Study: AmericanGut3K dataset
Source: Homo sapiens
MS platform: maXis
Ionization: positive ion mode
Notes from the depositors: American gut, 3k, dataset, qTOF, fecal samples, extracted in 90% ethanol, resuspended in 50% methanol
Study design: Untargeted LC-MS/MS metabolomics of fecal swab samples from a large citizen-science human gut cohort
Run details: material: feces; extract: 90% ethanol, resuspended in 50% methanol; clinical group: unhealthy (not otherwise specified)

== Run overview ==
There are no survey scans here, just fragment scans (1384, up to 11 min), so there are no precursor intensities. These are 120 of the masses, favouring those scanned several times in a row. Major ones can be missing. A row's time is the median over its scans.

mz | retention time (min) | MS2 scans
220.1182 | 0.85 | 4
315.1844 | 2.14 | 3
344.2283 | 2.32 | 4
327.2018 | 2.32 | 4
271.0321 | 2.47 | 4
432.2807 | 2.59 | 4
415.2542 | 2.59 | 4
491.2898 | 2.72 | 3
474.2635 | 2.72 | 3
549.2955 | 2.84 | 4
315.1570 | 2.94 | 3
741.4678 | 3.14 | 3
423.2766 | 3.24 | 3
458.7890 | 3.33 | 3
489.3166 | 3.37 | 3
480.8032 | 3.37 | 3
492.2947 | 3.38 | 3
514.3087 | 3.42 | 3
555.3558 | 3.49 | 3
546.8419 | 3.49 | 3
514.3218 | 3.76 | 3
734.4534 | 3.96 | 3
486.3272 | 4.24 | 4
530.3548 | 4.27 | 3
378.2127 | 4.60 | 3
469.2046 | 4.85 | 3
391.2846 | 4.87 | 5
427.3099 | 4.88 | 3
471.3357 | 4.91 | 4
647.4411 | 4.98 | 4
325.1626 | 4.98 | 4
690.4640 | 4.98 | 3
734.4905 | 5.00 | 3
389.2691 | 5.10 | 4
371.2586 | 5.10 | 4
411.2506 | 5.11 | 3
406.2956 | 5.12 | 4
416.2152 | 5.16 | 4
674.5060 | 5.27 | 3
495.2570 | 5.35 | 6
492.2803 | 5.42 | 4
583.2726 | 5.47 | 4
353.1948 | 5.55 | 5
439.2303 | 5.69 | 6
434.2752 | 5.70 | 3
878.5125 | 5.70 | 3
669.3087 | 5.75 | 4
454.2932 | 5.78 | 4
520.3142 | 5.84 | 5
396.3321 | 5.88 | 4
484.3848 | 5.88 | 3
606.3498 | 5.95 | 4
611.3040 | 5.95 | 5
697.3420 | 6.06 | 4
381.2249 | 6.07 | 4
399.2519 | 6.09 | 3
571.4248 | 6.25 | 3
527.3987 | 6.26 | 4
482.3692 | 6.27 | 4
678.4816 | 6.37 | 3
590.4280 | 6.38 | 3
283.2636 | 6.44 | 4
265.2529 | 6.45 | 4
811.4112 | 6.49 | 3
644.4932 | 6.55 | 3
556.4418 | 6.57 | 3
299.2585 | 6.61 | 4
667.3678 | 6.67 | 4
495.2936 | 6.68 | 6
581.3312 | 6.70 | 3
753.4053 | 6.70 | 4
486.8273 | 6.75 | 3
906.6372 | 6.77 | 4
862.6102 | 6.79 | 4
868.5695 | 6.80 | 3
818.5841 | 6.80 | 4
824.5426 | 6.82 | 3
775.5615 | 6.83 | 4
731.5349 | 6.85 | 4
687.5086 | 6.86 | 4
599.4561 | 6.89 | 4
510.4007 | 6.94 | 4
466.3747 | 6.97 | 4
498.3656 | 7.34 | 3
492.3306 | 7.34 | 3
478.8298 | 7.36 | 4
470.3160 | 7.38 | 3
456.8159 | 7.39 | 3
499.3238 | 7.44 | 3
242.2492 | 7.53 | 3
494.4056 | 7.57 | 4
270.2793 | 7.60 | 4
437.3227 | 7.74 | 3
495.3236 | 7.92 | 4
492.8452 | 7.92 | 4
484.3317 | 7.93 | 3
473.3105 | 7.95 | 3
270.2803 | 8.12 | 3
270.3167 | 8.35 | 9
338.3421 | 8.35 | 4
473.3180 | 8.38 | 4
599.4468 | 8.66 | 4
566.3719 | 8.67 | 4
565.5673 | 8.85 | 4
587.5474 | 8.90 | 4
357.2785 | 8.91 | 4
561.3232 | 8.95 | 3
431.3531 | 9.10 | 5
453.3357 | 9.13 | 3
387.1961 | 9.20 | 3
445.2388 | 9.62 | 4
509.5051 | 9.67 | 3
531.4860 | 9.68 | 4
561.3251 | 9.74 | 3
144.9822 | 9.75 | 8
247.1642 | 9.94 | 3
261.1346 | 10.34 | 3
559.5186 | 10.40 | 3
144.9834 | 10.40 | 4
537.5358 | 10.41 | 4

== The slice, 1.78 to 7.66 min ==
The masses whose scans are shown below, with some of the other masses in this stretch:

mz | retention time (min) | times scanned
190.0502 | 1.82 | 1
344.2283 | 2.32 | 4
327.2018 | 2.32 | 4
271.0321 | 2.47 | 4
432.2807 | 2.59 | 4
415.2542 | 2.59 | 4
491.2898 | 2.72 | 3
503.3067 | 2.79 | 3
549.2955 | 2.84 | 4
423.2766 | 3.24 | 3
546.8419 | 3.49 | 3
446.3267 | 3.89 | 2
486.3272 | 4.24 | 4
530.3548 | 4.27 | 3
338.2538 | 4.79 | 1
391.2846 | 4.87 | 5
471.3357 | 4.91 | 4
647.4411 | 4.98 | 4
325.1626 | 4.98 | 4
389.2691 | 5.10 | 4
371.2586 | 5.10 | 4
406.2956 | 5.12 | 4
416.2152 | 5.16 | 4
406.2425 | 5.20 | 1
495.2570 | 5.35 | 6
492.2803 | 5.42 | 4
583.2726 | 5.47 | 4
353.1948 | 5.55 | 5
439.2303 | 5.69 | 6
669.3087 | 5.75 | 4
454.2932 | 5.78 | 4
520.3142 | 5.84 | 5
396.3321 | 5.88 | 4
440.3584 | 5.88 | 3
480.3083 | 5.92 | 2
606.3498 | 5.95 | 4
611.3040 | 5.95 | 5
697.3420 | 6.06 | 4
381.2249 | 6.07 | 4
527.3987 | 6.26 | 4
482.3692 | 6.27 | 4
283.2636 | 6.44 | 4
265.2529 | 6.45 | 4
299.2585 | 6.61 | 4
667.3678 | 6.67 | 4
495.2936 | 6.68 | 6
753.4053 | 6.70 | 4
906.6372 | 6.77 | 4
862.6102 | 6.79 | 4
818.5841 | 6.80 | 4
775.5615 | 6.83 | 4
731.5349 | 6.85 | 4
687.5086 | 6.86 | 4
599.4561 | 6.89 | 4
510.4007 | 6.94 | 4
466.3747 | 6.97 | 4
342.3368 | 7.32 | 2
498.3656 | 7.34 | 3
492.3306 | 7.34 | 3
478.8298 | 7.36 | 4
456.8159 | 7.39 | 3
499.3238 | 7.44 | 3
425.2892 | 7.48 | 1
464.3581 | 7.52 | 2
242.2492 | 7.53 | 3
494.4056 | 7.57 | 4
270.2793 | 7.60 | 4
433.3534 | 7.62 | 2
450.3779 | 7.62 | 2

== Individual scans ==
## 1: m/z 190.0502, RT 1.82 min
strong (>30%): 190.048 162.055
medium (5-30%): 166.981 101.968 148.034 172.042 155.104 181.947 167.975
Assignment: Ion C10H8NO3+, likely [M+H]+ of C10H7NO3; structure open. Confidence 0.99.
Possible structures for C10H7NO3 [M+H]+ (probability): Kynurenic acid, O=C(O)c1cc(=O)c2ccccc2[nH]1 37% | 6-acetyl-1H-indole-2,3-dione, CC(=O)c1ccc2c(c1)NC(=O)C2=O 7% | 8-hydroxy-2-quinolinecarboxylic acid, O=C(O)c1ccc2cccc(O)c2n1 6% | something else 50%
Fragment ions: 162.055 = C9H8NO2+ (loss of CO) | 190.048 = C10H8NO3+ precursor

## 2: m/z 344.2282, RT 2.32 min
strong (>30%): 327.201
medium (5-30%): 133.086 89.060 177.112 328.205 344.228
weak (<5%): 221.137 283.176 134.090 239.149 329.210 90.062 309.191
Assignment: C14H30O8, seen as [M+NH4]+; assigned to heptaethylene glycol, OCCOCCOCCOCCOCCOCCOCCO. Confidence 0.97.
Possible structures for C14H30O8 [M+NH4]+ (probability): heptaethylene glycol, OCCOCCOCCOCCOCCOCCOCCO 97% | something else 3%
Fragment ions: 89.060 = C4H9O2+ | 133.086 = C6H13O3+ | 177.112 = C8H17O4+ | 327.201 = C14H31O8+ (loss of NH3) | 344.228 = C14H34NO8+ precursor

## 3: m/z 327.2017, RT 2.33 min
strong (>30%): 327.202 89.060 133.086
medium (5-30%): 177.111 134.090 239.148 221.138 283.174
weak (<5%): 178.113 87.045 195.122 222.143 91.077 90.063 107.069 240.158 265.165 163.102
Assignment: Comes out with scan 2, and the two masses fit one molecule, C14H30O8, as [M+NH4]+ there and [M+H]+ here. That would make the ion C14H31O8+.
Fragment ions: 89.060 = C4H9O2+ | 133.086 = C6H13O3+ | 177.111 = C8H17O4+ | 221.138 = C10H21O5+ | 239.148 = C10H23O6+ (loss of C4H8O2) | 283.174 = C12H27O7+ (loss of C2H4O) | 327.202 = C14H31O8+ precursor

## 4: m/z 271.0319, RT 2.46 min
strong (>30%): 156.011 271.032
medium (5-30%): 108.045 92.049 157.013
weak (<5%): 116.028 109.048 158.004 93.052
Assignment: Level 2: sulfamethizole | C9H10N4O2S2 | [M+H]+ | Cc1nnc(NS(=O)(=O)c2ccc(N)cc2)s1. (Benzenoids > Benzene and substituted derivatives).
Fragment ions: 92.049 = C6H6N+ | 108.045 = C6H6NO+ | 156.011 = C6H6NO2S+ | 271.032 = C9H11N4O2S2+ precursor

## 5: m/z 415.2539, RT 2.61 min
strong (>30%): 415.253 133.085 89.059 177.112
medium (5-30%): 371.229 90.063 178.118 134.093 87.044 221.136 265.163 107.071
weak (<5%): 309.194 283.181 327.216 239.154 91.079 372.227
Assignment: Nonaethylene glycol, C18H38O10, [M+H]+, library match (level 2). SMILES OCCOCCOCCOCCOCCOCCOCCOCCOCCO. Belongs to Organic oxygen compounds > Organooxygen compounds.
Fragment ions: 87.044 = C4H7O2+ | 89.059 = C4H9O2+ | 107.071 = C4H11O3+ | 133.085 = C6H13O3+ | 177.112 = C8H17O4+ | 265.163 = C12H25O6+ | 415.253 = C18H39O10+ precursor

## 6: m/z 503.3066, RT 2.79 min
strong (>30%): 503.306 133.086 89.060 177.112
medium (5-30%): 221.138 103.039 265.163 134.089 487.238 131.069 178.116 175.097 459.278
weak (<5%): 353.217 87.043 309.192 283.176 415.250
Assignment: Tentative: undecaethylene glycol (C22H46O12, [M+H]+), OCCOCCOCCOCCOCCOCCOCCOCCOCCOCCOCCO, or a close isomer. Compound class: Organic oxygen compounds / Organooxygen compounds.
Fragment ions: 87.043 = C4H7O2+ | 89.060 = C4H9O2+ | 131.069 = C6H11O3+ | 133.086 = C6H13O3+ | 175.097 = C8H15O4+ | 177.112 = C8H17O4+ | 221.138 = C10H21O5+ | 265.163 = C12H25O6+ | 283.176 = C12H27O7+ | 503.306 = C22H47O12+ precursor

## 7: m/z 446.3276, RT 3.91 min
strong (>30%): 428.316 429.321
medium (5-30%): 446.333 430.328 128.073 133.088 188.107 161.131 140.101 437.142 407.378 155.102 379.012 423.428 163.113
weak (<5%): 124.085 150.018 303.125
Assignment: Ion formula C27H44NO4+; adduct and structure open. Confidence 0.97. Class: Steroids and steroid derivatives.
Fragment ions: 150.018 = C7H4NO3+ | 188.107 = C12H14NO+ | 428.316 = C27H42NO3+ (loss of H2O)

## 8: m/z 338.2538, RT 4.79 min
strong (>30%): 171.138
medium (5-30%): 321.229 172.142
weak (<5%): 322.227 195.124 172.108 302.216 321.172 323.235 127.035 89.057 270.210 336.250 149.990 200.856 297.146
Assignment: Ion formula C16H36NO6+; adduct and structure open. Another ion of the same compound would help confirm this. Confidence 0.98.
Fragment ions: 171.138 = C10H19O2+

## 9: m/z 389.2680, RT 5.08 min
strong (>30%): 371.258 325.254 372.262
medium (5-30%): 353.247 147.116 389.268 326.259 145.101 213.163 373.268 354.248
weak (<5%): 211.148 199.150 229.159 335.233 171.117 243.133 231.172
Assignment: Ion formula C24H37O4+; adduct and structure open. Confidence 1.00. Class: Steroids and steroid derivatives. May be an in-source fragment.
Fragment ions: 145.101 = C11H13+ | 147.116 = C11H15+ | 211.148 = C16H19+ | 213.163 = C16H21+ | 229.159 = C16H21O+ | 325.254 = C23H33O+ (loss of CH2O2 + H2O) | 353.247 = C24H33O2+ (loss of 2 H2O) | 371.258 = C24H35O3+ (loss of H2O) | 389.268 = C24H37O4+ precursor

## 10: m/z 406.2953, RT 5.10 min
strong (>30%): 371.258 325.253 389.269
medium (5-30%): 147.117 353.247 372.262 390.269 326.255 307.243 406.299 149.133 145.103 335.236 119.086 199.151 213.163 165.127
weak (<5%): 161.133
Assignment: Ion formula C24H40NO4+; adduct and structure open. Confidence 1.00. Class: Steroids and steroid derivatives.
Fragment ions: 119.086 = C9H11+ | 147.117 = C11H15+ | 149.133 = C11H17+ | 161.133 = C12H17+ | 165.127 = C11H17O+ | 213.163 = C16H21+ | 307.243 = C23H31+ | 325.253 = C23H33O+ | 335.236 = C24H31O+ | 353.247 = C24H33O2+ (loss of 2 H2O + NH3) | 371.258 = C24H35O3+ (loss of H2O + NH3) | 389.269 = C24H37O4+ (loss of NH3) | 406.299 = C24H40NO4+ precursor

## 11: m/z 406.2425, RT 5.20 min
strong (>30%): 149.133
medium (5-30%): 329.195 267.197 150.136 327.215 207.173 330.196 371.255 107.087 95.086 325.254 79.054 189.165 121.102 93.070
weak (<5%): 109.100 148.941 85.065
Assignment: Ion C19H36NO8+, likely [M+NH4]+ of C19H32O8; structure open. Confidence 0.92. Class: Carboxylic acids and derivatives.
Fragment ions: 79.054 = C6H7+ | 85.065 = C5H9O+ | 93.070 = C7H9+ | 95.086 = C7H11+ | 149.133 = C11H17+ | 207.173 = C14H23O+ | 327.215 = C18H31O5+ (loss of CH5NO3) | 329.195 = C17H29O6+ (loss of C2H7NO2)

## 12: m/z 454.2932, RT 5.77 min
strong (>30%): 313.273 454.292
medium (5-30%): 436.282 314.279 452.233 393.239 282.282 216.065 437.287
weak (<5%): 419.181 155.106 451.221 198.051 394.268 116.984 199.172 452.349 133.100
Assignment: Lipid: LPE 16:0 (C21H44NO7P, [M+H]+).
Fragment ions: 313.273 = C19H37O3+ | 393.239 = C19H38O6P+ (loss of C2H7NO) | 436.282 = C21H43NO6P+ (loss of H2O) | 454.292 = C21H45NO7P+ precursor

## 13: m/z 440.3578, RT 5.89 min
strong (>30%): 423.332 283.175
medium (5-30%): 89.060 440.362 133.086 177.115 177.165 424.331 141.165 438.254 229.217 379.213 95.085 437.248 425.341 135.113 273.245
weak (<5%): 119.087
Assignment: Ion formula C22H50NO7+; adduct and structure open. Confidence 0.99. Class: Organooxygen compounds.
Fragment ions: 89.060 = C4H9O2+ | 95.085 = C7H11+ | 133.086 = C6H13O3+ | 177.115 = C11H15NO+• | 229.217 = C14H29O2+ | 283.175 = C12H27O7+ | 423.332 = C22H47O7+ (loss of NH3) | 440.362 = C22H50NO7+ precursor

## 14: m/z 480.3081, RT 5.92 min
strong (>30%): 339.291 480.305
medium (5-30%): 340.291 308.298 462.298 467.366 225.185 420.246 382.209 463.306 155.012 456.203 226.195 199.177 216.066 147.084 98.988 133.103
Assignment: lysophosphatidylethanolamine; LPE 18:1; C23H46NO7P; [M+H]+.
Fragment ions: 225.185 = C14H25O2+ | 339.291 = C21H39O3+ | 462.298 = C23H45NO6P+ (loss of H2O) | 480.305 = C23H47NO7P+ precursor

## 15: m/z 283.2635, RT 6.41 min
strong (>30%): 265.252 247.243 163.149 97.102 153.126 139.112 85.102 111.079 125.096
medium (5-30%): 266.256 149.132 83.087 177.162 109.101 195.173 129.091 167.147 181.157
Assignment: Ion formula C18H35O2+; adduct and structure open. Confidence 1.00.
Fragment ions: 85.102 = C6H13+ | 97.102 = C7H13+ | 109.101 = C8H13+ | 111.079 = C7H11O+ | 125.096 = C8H13O+ | 129.091 = C7H13O2+ | 139.112 = C9H15O+ | 149.132 = C11H17+ | 153.126 = C10H17O+ | 181.157 = C12H21O+ | 195.173 = C13H23O+ (loss of C5H12O) | 247.243 = C18H31+ (loss of 2 H2O) | 265.252 = C18H33O+ (loss of H2O)

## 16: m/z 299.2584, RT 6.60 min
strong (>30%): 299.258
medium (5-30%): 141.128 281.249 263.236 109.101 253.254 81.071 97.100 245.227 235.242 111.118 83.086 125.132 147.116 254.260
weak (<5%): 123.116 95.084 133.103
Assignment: Ion formula C18H35O3+; adduct and structure open. Confidence 1.00.
Fragment ions: 83.086 = C6H11+ | 95.084 = C7H11+ | 97.100 = C7H13+ | 109.101 = C8H13+ | 123.116 = C9H15+ | 125.132 = C9H17+ | 141.128 = C9H17O+ | 147.116 = C11H15+ | 235.242 = C17H31+ (loss of CH2O2 + H2O) | 245.227 = C18H29+ (loss of 3 H2O) | 263.236 = C18H31O+ (loss of 2 H2O) | 281.249 = C18H33O2+ (loss of H2O) | 299.258 = C18H35O3+ precursor

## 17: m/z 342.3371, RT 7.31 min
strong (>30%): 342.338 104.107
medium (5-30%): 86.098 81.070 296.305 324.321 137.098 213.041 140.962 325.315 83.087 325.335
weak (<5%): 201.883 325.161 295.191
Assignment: Ion C21H44NO2+, likely [M+H]+ of C21H43NO2; structure open. Confidence 0.81. Class: Fatty Acyls.
Possible structures for C21H43NO2 [M+H]+ (probability): N-[(2R)-1-hydroxy-3-methylbutan-2-yl]hexadecanamide, CCCCCCCCCCCCCCCC(=O)NC(CO)C(C)C 17% | N-(2-hydroxypropyl)octadecanamide, CCCCCCCCCCCCCCCCCC(=O)NCC(C)O 4% | something else 79%
Fragment ions: 81.070 = C6H9+ | 104.107 = C5H14NO+ | 342.338 = C21H44NO2+ precursor

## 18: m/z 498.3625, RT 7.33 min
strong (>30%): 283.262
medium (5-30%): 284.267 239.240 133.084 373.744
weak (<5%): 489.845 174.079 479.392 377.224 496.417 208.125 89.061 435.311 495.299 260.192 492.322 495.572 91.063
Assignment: Tentative composition C24H52NO9+. The call may need more than this one scan. Much of the strong signal is not assigned to this ion.

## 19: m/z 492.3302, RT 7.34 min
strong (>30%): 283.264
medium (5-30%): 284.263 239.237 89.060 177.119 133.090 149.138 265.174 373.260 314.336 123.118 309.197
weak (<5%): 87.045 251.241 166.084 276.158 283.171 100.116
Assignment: Tentative composition C28H46NO6+. This scan alone may not settle the call.

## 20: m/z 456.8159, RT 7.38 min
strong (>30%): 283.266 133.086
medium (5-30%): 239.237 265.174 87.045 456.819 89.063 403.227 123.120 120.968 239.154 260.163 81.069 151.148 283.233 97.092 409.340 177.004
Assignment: Fragments with one fitting formula: 151.148 C11H19+, 87.045 C4H7O2+.

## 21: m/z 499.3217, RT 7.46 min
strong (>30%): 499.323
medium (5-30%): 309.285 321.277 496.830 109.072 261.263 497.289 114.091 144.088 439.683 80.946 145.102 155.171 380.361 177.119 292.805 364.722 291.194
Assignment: Fragments with one fitting formula: 145.102 C11H13+.

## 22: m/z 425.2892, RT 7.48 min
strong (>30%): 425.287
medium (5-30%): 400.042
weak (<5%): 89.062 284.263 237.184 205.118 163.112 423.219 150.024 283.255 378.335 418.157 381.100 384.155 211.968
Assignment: Tentative composition C22H42NaO6+. This scan alone may not settle the call.

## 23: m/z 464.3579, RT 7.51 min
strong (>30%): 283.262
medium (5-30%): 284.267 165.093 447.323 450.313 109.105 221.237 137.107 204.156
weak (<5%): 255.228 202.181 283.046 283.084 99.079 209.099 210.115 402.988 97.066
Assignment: Tentative composition C24H50NO7+. Confidence 0.63.
Fragment ions: 202.181 = C11H24NO2+ | 283.262 = C18H35O2+

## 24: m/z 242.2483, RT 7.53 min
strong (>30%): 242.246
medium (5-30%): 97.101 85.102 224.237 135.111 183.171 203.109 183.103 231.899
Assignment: Ion formula C15H32NO+; adduct and structure open. Confidence 0.97.
Possible structures for C15H31NO [M+H]+ (probability): octapinol, CCCC(CCC)CC1CCN(CCO)CC1 20% | CCCCCCCCCC1CC(O)CC(C)N1 4% | something else 76%
Fragment ions: 85.102 = C6H13+ | 97.101 = C7H13+ | 224.237 = C15H30N+ (loss of H2O) | 242.246 = C15H32NO+ precursor

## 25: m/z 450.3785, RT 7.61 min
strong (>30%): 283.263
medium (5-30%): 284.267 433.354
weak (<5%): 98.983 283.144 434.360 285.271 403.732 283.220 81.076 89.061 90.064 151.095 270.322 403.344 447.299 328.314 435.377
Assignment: Ion formula C24H52NO6+; adduct and structure open. Much of the strong signal is not assigned to this ion.

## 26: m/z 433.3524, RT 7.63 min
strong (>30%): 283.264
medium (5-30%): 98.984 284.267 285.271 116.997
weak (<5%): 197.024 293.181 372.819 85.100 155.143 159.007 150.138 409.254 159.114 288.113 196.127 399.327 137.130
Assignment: Ion formula C24H49O6+; adduct and structure open. This scan alone may not settle the call.

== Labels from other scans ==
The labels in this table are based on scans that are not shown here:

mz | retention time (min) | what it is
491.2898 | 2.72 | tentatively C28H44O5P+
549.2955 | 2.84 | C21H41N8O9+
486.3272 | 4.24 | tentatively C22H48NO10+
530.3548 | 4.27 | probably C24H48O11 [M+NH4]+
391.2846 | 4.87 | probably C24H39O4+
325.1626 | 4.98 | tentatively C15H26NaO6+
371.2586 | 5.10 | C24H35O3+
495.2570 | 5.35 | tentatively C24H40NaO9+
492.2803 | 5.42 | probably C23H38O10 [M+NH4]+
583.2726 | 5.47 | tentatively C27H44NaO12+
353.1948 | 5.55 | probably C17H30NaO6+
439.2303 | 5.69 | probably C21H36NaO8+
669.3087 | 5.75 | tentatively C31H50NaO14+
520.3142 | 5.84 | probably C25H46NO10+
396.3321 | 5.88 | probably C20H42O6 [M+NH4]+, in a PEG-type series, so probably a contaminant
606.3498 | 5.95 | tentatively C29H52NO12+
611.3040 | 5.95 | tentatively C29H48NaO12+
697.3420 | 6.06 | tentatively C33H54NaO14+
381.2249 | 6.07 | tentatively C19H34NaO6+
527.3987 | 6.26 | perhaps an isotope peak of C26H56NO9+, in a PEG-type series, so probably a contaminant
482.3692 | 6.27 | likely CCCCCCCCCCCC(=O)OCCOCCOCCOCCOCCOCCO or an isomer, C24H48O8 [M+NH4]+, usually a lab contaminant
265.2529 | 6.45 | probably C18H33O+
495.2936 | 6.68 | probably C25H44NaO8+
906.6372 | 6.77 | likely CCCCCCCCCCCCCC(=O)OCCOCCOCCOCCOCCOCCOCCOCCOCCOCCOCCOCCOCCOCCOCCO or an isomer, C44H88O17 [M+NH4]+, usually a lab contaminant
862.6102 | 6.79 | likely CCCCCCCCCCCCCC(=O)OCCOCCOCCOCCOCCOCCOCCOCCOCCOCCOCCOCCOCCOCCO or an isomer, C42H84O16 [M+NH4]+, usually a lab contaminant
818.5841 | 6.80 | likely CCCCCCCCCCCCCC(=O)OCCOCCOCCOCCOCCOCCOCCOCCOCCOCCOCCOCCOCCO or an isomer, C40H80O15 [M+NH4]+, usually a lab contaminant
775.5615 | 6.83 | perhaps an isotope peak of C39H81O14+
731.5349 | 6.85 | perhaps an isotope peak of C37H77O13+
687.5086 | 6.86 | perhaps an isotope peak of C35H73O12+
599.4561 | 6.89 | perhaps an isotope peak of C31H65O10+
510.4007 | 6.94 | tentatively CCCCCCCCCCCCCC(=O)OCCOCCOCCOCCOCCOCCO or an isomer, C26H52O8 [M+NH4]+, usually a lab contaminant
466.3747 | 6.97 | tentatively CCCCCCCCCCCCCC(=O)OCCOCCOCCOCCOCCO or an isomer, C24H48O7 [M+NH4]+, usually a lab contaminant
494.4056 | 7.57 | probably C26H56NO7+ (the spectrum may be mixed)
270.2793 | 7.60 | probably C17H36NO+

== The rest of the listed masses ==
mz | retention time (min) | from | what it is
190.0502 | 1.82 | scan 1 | probably C10H7NO3 [M+H]+
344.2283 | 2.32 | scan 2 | heptaethylene glycol, C14H30O8 [M+NH4]+, usually a lab contaminant
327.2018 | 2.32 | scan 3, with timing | probably [M+H]+ of the molecule that gives 344.2283 (heptaethylene glycol), usually a lab contaminant
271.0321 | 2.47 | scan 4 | putatively sulfamethizole, C9H10N4O2S2 [M+H]+, often an added standard
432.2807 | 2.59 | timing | probably [M+NH4]+ of the molecule that gives 415.2542 (putatively Nonaethylene glycol), usually a lab contaminant
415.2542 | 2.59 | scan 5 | putatively Nonaethylene glycol, C18H38O10 [M+H]+, usually a lab contaminant
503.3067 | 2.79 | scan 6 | tentatively undecaethylene glycol or an isomer, C22H46O12 [M+H]+, usually a lab contaminant
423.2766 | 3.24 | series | likely a PEG-type polymer or detergent, one of a series 44.026 Da apart in neutral mass
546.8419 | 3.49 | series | likely a PEG-type polymer or detergent, one of a series 44.026 Da apart in neutral mass
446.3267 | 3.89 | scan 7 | C27H44NO4+
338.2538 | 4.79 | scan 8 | probably C16H36NO6+
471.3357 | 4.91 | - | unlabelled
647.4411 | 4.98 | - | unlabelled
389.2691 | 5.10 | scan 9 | C24H37O4+
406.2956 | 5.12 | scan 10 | C24H40NO4+
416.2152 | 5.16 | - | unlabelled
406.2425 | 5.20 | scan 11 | probably C19H32O8 [M+NH4]+
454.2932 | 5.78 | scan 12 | LPE 16:0, C21H44NO7P [M+H]+
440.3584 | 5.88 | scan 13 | C22H50NO7+, in a PEG-type series, so probably a contaminant
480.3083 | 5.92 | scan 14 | LPE 18:1, C23H46NO7P [M+H]+
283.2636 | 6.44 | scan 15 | C18H35O2+
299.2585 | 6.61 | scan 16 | C18H35O3+
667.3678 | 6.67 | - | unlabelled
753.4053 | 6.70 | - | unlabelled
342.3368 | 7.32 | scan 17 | probably C21H43NO2 [M+H]+
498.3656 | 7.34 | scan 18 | tentatively C24H52NO9+ (the spectrum may be mixed)
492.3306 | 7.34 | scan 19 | tentatively C28H46NO6+
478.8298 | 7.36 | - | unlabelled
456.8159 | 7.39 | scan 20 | unlabelled
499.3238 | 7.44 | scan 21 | unlabelled
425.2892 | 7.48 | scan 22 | tentatively C22H42NaO6+
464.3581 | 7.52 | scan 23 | tentatively C24H50NO7+
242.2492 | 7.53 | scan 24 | C15H32NO+
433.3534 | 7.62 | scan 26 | probably C24H49O6+
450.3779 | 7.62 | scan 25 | probably C24H52NO6+ (the spectrum may be mixed)

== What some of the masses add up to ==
- At 2.32 min, 2 masses probably come from one molecule, heptaethylene glycol (C14H30O8), usually a lab contaminant: 344.2283 [M+NH4]+ and 327.2018 [M+H]+.
- At 2.59 min, 2 masses probably come from one molecule, putatively Nonaethylene glycol (C18H38O10), usually a lab contaminant: 415.2542 [M+H]+ and 432.2807 [M+NH4]+.